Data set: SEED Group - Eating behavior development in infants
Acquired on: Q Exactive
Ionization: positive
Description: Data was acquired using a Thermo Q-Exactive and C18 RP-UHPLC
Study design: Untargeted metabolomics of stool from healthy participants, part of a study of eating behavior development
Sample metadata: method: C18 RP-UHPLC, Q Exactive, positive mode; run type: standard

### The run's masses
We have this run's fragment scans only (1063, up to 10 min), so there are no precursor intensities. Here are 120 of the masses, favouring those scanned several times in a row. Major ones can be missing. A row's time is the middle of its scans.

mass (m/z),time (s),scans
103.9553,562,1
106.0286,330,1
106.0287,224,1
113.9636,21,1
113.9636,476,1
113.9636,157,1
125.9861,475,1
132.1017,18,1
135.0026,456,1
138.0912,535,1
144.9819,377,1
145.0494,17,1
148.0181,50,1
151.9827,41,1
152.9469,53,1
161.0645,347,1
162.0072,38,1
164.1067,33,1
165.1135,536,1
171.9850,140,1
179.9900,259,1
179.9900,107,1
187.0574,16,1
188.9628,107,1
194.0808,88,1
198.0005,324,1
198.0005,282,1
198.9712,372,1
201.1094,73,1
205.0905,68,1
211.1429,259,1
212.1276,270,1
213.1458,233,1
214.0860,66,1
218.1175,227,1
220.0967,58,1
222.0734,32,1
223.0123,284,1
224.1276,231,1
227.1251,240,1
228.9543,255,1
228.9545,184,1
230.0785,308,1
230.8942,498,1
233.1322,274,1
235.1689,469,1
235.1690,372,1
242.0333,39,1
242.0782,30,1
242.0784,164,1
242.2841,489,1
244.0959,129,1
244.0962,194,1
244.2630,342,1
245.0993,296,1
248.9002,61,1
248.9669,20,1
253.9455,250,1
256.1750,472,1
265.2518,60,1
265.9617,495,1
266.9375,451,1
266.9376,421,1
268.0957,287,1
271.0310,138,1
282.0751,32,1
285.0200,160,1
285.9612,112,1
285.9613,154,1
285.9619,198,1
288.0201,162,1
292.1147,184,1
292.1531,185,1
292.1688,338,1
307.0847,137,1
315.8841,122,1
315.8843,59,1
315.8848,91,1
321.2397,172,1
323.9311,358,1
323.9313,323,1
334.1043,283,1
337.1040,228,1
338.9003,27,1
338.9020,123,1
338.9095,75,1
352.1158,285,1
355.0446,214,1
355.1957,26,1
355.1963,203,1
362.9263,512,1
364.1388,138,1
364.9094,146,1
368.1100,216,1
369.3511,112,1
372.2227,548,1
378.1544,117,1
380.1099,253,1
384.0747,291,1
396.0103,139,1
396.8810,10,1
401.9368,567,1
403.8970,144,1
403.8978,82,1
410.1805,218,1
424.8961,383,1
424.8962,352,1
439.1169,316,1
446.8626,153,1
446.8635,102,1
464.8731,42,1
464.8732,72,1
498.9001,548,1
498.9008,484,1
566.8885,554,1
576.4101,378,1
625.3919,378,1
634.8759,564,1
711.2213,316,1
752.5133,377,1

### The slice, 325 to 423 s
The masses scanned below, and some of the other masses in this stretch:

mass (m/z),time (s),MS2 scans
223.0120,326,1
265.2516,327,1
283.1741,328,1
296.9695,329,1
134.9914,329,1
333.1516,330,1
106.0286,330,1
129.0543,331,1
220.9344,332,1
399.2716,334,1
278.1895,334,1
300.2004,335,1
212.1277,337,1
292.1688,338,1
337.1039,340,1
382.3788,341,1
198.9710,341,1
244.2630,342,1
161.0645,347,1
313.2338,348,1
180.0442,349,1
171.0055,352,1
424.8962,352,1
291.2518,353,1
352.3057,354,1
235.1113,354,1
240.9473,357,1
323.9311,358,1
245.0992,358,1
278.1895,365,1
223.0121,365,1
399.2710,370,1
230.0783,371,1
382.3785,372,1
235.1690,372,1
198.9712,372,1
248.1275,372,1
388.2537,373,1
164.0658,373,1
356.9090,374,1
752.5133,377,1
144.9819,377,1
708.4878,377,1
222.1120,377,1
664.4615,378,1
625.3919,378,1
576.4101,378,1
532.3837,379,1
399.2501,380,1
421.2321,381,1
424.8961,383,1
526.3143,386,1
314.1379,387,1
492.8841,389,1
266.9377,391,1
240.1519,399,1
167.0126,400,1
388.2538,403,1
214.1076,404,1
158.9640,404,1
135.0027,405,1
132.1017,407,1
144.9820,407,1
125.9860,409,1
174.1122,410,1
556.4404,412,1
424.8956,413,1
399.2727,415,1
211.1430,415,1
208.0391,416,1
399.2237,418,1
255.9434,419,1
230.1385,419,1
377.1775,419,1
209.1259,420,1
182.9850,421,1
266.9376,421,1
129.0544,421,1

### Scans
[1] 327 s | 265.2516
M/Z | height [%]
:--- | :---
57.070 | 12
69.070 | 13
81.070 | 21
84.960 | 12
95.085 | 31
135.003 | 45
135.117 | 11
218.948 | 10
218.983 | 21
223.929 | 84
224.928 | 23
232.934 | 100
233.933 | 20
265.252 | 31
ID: Composition C18H33O+; not identified further. May be an in-source fragment. Much of the strong signal is not assigned to this ion.

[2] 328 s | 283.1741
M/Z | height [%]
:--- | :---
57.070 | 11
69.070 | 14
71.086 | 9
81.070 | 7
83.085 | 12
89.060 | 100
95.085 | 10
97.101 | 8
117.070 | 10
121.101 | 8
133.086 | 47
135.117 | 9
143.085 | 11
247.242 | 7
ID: [M+H]+ of C12H26O7; probably Hexaethylene glycol, OCCOCCOCCOCCOCCOCCO or a near isomer. Estimated probability 0.90.
Candidates for C12H26O7 [M+H]+, with the chance of each:
  Hexaethylene glycol, OCCOCCOCCOCCOCCOCCO (0.45)
  other (0.55)
Peak assignments:
  m/z 143.085 C11H11+
  m/z 135.117 C10H15+
  m/z 133.086 C6H13O3+
  m/z 121.101 C9H13+
  m/z 117.070 C9H9+
  m/z 97.101 C7H13+
  m/z 95.085 C7H11+
  m/z 89.060 C4H9O2+
  m/z 83.085 C6H11+
  m/z 81.070 C6H9+
  m/z 71.086 C5H11+
  m/z 69.070 C5H9+
  m/z 57.070 C4H9+

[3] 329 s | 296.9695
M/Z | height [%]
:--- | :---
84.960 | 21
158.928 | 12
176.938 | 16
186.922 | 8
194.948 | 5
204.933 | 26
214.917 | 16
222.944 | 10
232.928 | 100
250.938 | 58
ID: Likely inorganic or metal-containing ion. Estimated probability 0.80.

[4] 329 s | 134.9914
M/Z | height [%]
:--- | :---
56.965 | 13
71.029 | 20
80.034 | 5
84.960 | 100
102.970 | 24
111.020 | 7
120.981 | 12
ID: Likely inorganic or metal-containing ion. A better scan would help confirm this. Estimated probability 0.78.

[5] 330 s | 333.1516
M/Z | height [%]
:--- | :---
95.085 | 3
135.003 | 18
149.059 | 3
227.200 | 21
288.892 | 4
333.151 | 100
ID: Tentative composition C18H22NO5+. What was isolated is the M+1 isotope of that ion.

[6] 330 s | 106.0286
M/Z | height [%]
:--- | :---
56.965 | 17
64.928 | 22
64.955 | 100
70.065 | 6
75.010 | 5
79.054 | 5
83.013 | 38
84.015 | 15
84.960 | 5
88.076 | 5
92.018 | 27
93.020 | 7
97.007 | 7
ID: No formula scored well. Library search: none.

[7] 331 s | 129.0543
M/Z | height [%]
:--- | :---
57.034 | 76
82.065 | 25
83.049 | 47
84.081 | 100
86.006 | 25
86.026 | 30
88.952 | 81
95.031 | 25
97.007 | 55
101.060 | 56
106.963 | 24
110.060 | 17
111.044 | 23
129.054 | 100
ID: Losses from the precursor: H2O to 111.044, CO to 101.060, CH2O2 to 83.049. Small ions: 83.049 C5H7O+, 57.034 C3H5O+. No formula scored well. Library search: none.

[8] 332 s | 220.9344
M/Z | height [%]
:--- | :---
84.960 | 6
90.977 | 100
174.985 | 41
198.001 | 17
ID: Likely inorganic or metal-containing ion. A better scan would help confirm this. Estimated probability 0.78.

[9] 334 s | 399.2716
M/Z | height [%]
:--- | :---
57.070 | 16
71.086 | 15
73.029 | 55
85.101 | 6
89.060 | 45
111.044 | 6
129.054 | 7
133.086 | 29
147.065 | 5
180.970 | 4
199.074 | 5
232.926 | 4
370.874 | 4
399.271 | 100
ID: Small ions: 111.044 C6H7O2+, 89.060 C4H9O2+, 85.101 C6H13+, 73.029 C3H5O2+, 71.086 C5H11+, 57.070 C4H9+. Tentative formulas, best first: C22H39O6+, score 0.35; C20H40NaO6+, score 0.15. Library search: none.

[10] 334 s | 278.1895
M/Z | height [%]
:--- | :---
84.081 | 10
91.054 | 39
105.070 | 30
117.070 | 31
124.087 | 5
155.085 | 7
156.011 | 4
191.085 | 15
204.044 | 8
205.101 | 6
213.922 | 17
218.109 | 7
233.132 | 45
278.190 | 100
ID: Composition C20H24N+; not identified further. Estimated probability 1.00. Class: Dibenzocycloheptenes.
Peak assignments:
  m/z 278.190 C20H24N+ precursor
  m/z 233.132 C18H17+
  m/z 218.109 C17H14+•
  m/z 205.101 C16H13+
  m/z 191.085 C15H11+
  m/z 155.085 C12H11+
  m/z 117.070 C9H9+
  m/z 105.070 C8H9+
  m/z 91.054 C7H7+
  m/z 84.081 C5H10N+

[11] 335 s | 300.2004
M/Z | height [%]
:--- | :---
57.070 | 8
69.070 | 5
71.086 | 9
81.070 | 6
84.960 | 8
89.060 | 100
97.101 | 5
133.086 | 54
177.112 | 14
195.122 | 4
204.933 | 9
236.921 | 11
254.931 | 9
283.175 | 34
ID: [M+NH4]+ of C12H26O7, probably Hexaethylene glycol, OCCOCCOCCOCCOCCOCCO. Estimated probability 0.89. Class: Organooxygen compounds.
Candidates for C12H26O7 [M+NH4]+, with the chance of each:
  Hexaethylene glycol, OCCOCCOCCOCCOCCOCCO (0.89)
  other (0.11)
Peak assignments:
  m/z 283.175 C12H27O7+
  m/z 195.122 C8H19O5+ (piece *OCCOCCOCCOCCO)
  m/z 133.086 C6H13O3+ (piece *CCOCCOCCO)
  m/z 97.101 C7H13+
  m/z 89.060 C4H9O2+ (piece *CCOCCO)
  m/z 81.070 C6H9+
  m/z 71.086 C5H11+
  m/z 69.070 C5H9+
  m/z 57.070 C4H9+

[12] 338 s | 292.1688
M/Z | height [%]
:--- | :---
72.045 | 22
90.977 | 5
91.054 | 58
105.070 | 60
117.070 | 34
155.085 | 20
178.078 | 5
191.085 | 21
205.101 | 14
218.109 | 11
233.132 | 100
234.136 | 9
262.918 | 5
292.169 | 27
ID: C20H22NO+; most likely C20H21NO as [M+H]+. No structure assigned. Estimated probability 0.98. Class: Dibenzocycloheptenes.
Peak assignments:
  m/z 292.169 C20H22NO+ precursor
  m/z 233.132 C18H17+
  m/z 218.109 C17H14+•
  m/z 205.101 C16H13+
  m/z 191.085 C15H11+
  m/z 155.085 C12H11+
  m/z 117.070 C9H9+
  m/z 105.070 C8H9+
  m/z 91.054 C7H7+
  m/z 72.045 C3H6NO+

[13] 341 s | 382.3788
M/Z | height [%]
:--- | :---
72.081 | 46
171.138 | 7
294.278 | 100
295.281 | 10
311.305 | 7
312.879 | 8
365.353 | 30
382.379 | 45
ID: C23H48N3O+; most likely C23H47N3O as [M+H]+. No structure assigned. Estimated probability 0.99.
Peak assignments:
  m/z 382.379 C23H48N3O+ precursor
  m/z 365.353 C23H45N2O+
  m/z 311.305 C19H39N2O+
  m/z 294.278 C19H36NO+
  m/z 72.081 C4H10N+

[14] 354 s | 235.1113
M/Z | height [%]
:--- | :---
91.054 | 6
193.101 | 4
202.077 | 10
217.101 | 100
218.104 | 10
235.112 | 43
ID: Composition C17H15O+; not identified further. Estimated probability 1.00.
Peak assignments:
  m/z 235.112 C17H15O+ precursor
  m/z 217.101 C17H13+
  m/z 193.101 C15H13+
  m/z 91.054 C7H7+

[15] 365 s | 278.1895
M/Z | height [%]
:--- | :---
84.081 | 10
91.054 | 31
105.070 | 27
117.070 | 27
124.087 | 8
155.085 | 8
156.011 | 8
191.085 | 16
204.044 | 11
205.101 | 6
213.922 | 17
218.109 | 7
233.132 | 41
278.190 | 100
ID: Composition C20H24N+; not identified further. Estimated probability 1.00. Class: Dibenzocycloheptenes.
Peak assignments:
  m/z 278.190 C20H24N+ precursor
  m/z 233.132 C18H17+
  m/z 218.109 C17H14+•
  m/z 205.101 C16H13+
  m/z 191.085 C15H11+
  m/z 155.085 C12H11+
  m/z 117.070 C9H9+
  m/z 105.070 C8H9+
  m/z 91.054 C7H7+
  m/z 84.081 C5H10N+

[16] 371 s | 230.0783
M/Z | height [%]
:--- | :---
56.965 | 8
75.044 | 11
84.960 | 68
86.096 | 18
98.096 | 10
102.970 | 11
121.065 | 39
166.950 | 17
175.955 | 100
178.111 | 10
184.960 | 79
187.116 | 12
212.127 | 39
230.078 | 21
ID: Small ions: 121.065 C8H9O+, 86.096 C5H12N+, 75.044 C3H7O2+. No formula scored well. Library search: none.

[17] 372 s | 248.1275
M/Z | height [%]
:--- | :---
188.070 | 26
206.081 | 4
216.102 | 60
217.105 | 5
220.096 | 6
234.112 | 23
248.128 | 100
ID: C14H18NO3+; most likely C14H17NO3 as [M+H]+. No structure assigned. Estimated probability 0.90.
Peak assignments:
  m/z 248.128 C14H18NO3+ precursor
  m/z 234.112 C13H16NO3+
  m/z 220.096 C12H14NO3+
  m/z 216.102 C13H14NO2+
  m/z 206.081 C11H12NO3+
  m/z 188.070 C11H10NO2+

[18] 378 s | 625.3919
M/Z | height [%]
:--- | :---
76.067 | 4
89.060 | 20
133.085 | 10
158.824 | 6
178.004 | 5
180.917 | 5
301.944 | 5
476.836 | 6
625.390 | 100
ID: Composition C32H58NaO10+; not identified further. This ion alone may not settle the call.

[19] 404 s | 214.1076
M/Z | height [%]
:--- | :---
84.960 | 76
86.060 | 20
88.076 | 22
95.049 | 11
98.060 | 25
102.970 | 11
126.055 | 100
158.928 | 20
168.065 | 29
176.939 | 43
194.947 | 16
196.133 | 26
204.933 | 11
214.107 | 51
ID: C10H16NO4+; most likely C10H15NO4 as [M+H]+. No structure assigned. Estimated probability 0.82.
Peak assignments:
  m/z 214.107 C10H16NO4+ precursor
  m/z 168.065 C8H10NO3+
  m/z 126.055 C6H8NO2+
  m/z 98.060 C5H8NO+
  m/z 95.049 C6H7O+
  m/z 88.076 C4H10NO+
  m/z 86.060 C4H8NO+

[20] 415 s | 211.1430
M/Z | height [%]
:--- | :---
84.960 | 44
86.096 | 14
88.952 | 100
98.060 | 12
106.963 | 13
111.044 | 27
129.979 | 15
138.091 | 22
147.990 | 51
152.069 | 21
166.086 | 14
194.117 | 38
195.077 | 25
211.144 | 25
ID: Tentative composition C11H19N2O2+. A better scan would help confirm this. Much of the strong signal is not assigned to this ion.

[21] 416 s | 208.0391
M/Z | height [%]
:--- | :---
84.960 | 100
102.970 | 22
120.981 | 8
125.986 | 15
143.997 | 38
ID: Likely calcium adduct ion: CaC7H10N3O2+. Estimated probability 0.80.

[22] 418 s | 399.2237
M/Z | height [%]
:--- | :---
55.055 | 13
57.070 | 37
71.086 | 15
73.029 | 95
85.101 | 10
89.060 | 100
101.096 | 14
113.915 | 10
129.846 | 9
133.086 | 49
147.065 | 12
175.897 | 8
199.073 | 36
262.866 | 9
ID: C17H35O10+; most likely C17H34O10 as [M+H]+. No structure assigned. A better scan would help confirm this. Estimated probability 0.75.
Candidates for C17H34O10 [M+H]+, with the chance of each:
  O=COCCOCCOCCOCCOCCOCCOCCOCCO (in silico) (0.12)
  O=C(O)CCOCCOCCOCCOCCOCCOCCOCCO (0.11)
  other (0.77)
Peak assignments:
  m/z 147.065 C6H11O4+
  m/z 133.086 C6H13O3+
  m/z 101.096 C6H13O+
  m/z 89.060 C4H9O2+
  m/z 85.101 C6H13+
  m/z 73.029 C3H5O2+
  m/z 71.086 C5H11+
  m/z 57.070 C4H9+
  m/z 55.055 C4H7+

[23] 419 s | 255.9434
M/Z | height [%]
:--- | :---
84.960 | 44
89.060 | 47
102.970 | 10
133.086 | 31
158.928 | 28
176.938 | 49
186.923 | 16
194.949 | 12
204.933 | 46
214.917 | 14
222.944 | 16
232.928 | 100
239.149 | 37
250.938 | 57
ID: Likely inorganic or metal-containing ion. Estimated probability 0.80.

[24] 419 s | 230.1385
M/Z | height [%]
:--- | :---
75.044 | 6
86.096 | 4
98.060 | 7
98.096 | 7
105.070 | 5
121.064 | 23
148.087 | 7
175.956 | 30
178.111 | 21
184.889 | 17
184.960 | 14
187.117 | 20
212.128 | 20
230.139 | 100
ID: Tentative composition C11H20NO4+.

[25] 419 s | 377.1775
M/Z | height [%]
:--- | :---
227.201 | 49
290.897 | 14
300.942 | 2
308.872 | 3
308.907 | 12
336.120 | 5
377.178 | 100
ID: Tentative composition C15H30NaO9+. This ion alone may not settle the call. Estimated probability 0.83.

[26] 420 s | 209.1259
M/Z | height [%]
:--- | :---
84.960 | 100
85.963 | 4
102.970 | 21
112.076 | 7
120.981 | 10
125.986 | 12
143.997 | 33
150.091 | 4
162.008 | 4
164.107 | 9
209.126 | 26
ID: Tentative composition C9H18N2NaO2+. This ion alone may not settle the call. Much of the strong signal is not assigned to this ion.

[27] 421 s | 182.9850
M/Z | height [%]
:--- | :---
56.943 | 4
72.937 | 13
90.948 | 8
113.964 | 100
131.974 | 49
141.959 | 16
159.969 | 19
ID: Likely inorganic or metal-containing ion. Estimated probability 0.80.

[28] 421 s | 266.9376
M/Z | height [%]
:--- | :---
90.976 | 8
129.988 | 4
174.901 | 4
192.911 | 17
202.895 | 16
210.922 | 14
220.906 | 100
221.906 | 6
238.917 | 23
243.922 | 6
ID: Likely inorganic or metal-containing ion. Estimated probability 0.80.

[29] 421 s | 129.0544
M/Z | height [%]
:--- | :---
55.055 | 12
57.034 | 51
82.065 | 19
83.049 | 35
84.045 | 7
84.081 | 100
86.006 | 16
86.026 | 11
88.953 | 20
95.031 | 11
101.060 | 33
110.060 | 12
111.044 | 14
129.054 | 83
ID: Losses from the precursor: H2O to 111.044, CO to 101.060, CH2O2 to 83.049, C2H2O3 to 55.055. Small ions: 111.044 C6H7O2+, 101.060 C5H9O2+, 84.045 C4H6NO+, 83.049 C5H7O+, 57.034 C3H5O+, 55.055 C4H7+. No formula scored well. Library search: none.

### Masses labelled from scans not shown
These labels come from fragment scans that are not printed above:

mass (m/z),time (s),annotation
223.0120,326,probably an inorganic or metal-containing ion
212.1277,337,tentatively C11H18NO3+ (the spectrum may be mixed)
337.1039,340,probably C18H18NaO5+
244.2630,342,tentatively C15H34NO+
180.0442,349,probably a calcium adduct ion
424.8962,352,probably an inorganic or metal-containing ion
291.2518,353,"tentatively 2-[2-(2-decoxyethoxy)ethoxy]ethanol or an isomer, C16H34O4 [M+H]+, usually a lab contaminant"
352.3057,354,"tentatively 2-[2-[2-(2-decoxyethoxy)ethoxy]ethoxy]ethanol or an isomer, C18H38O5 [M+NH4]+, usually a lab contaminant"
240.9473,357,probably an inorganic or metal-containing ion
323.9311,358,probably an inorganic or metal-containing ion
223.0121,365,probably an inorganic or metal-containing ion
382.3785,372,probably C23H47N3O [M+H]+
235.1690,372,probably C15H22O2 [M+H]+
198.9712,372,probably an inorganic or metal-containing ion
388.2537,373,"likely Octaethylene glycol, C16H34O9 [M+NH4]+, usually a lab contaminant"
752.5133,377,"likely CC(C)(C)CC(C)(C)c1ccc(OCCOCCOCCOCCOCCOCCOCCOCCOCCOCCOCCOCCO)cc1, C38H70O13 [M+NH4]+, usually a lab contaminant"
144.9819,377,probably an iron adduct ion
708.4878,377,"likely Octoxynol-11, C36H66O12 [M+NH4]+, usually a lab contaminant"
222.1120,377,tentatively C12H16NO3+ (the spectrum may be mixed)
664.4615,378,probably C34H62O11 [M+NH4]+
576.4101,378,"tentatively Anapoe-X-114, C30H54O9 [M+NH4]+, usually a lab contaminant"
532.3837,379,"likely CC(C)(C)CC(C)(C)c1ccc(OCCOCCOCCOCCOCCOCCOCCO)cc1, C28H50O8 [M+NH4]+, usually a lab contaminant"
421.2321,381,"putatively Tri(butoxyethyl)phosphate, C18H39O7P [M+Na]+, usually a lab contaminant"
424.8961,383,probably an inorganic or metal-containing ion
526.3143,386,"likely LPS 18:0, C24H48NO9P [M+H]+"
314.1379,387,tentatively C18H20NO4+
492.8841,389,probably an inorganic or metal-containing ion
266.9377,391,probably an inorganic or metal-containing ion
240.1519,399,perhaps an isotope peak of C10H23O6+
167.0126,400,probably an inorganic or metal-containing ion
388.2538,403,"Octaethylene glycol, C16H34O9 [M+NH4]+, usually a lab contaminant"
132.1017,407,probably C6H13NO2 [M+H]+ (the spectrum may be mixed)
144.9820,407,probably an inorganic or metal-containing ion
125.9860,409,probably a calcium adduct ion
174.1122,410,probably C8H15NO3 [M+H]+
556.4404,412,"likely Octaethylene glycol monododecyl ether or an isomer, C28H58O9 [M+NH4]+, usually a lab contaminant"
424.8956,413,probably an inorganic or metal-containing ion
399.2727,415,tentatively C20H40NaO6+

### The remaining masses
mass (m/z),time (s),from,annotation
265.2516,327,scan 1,probably C18H33O+ (the spectrum may be mixed)
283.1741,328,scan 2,"likely Hexaethylene glycol or an isomer, C12H26O7 [M+H]+, usually a lab contaminant"
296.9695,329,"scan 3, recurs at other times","probably an inorganic or metal-containing ion (perhaps background, or a peak's tail)"
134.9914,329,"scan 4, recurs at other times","probably an inorganic or metal-containing ion (perhaps background, or a peak's tail)"
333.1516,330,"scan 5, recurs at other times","perhaps an isotope peak of C18H22NO5+ (perhaps background, or a peak's tail)"
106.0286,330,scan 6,unknown
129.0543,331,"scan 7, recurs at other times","unknown (perhaps background, or a peak's tail)"
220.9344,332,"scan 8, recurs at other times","probably an inorganic or metal-containing ion (perhaps background, or a peak's tail)"
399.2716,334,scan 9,unknown
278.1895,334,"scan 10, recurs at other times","C20H24N+ (perhaps background, or a peak's tail)"
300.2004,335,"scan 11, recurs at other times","likely Hexaethylene glycol, C12H26O7 [M+NH4]+, usually a lab contaminant (perhaps background, or a peak's tail)"
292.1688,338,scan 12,probably C20H21NO [M+H]+
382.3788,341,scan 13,probably C23H47N3O [M+H]+
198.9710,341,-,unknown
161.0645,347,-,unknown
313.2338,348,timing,"probably [M+Na]+ of the molecule that gives 291.2518 (tentatively 2-[2-(2-decoxyethoxy)ethoxy]ethanol or an isomer), usually a lab contaminant"
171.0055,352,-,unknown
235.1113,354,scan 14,C17H15O+
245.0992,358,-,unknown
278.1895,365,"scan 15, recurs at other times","C20H24N+ (perhaps background, or a peak's tail)"
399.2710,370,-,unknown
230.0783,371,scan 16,unknown
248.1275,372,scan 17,probably C14H17NO3 [M+H]+
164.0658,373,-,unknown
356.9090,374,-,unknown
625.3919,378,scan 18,probably C32H58NaO10+
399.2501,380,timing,"probably [M+H]+ of the molecule that gives 421.2321 (putatively Tri(butoxyethyl)phosphate), usually a lab contaminant"
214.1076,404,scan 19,probably C10H15NO4 [M+H]+
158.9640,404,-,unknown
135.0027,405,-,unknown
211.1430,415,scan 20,tentatively C11H19N2O2+ (the spectrum may be mixed)
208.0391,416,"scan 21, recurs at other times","probably a calcium adduct ion (perhaps background, or a peak's tail)"
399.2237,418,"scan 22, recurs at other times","probably C17H34O10 [M+H]+ (perhaps background, or a peak's tail)"
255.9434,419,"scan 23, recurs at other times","probably an inorganic or metal-containing ion (perhaps background, or a peak's tail)"
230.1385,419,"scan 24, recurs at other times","tentatively C11H20NO4+ (perhaps background, or a peak's tail)"
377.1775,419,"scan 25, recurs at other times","tentatively C15H30NaO9+ (perhaps background, or a peak's tail)"
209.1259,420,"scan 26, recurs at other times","tentatively C9H18N2NaO2+ (the spectrum may be mixed) (perhaps background, or a peak's tail)"
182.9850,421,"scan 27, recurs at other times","probably an inorganic or metal-containing ion (perhaps background, or a peak's tail)"
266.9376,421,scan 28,probably an inorganic or metal-containing ion
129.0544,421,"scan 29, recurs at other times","unknown (perhaps background, or a peak's tail)"

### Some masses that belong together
- At 353 s, 2 masses probably come from one molecule, tentatively 2-[2-(2-decoxyethoxy)ethoxy]ethanol or an isomer (C16H34O4), usually a lab contaminant: 291.2518 [M+H]+ and 313.2338 [M+Na]+.
- At 381 s, 2 masses probably come from one molecule, putatively Tri(butoxyethyl)phosphate (C18H39O7P), usually a lab contaminant: 421.2321 [M+Na]+ and 399.2501 [M+H]+.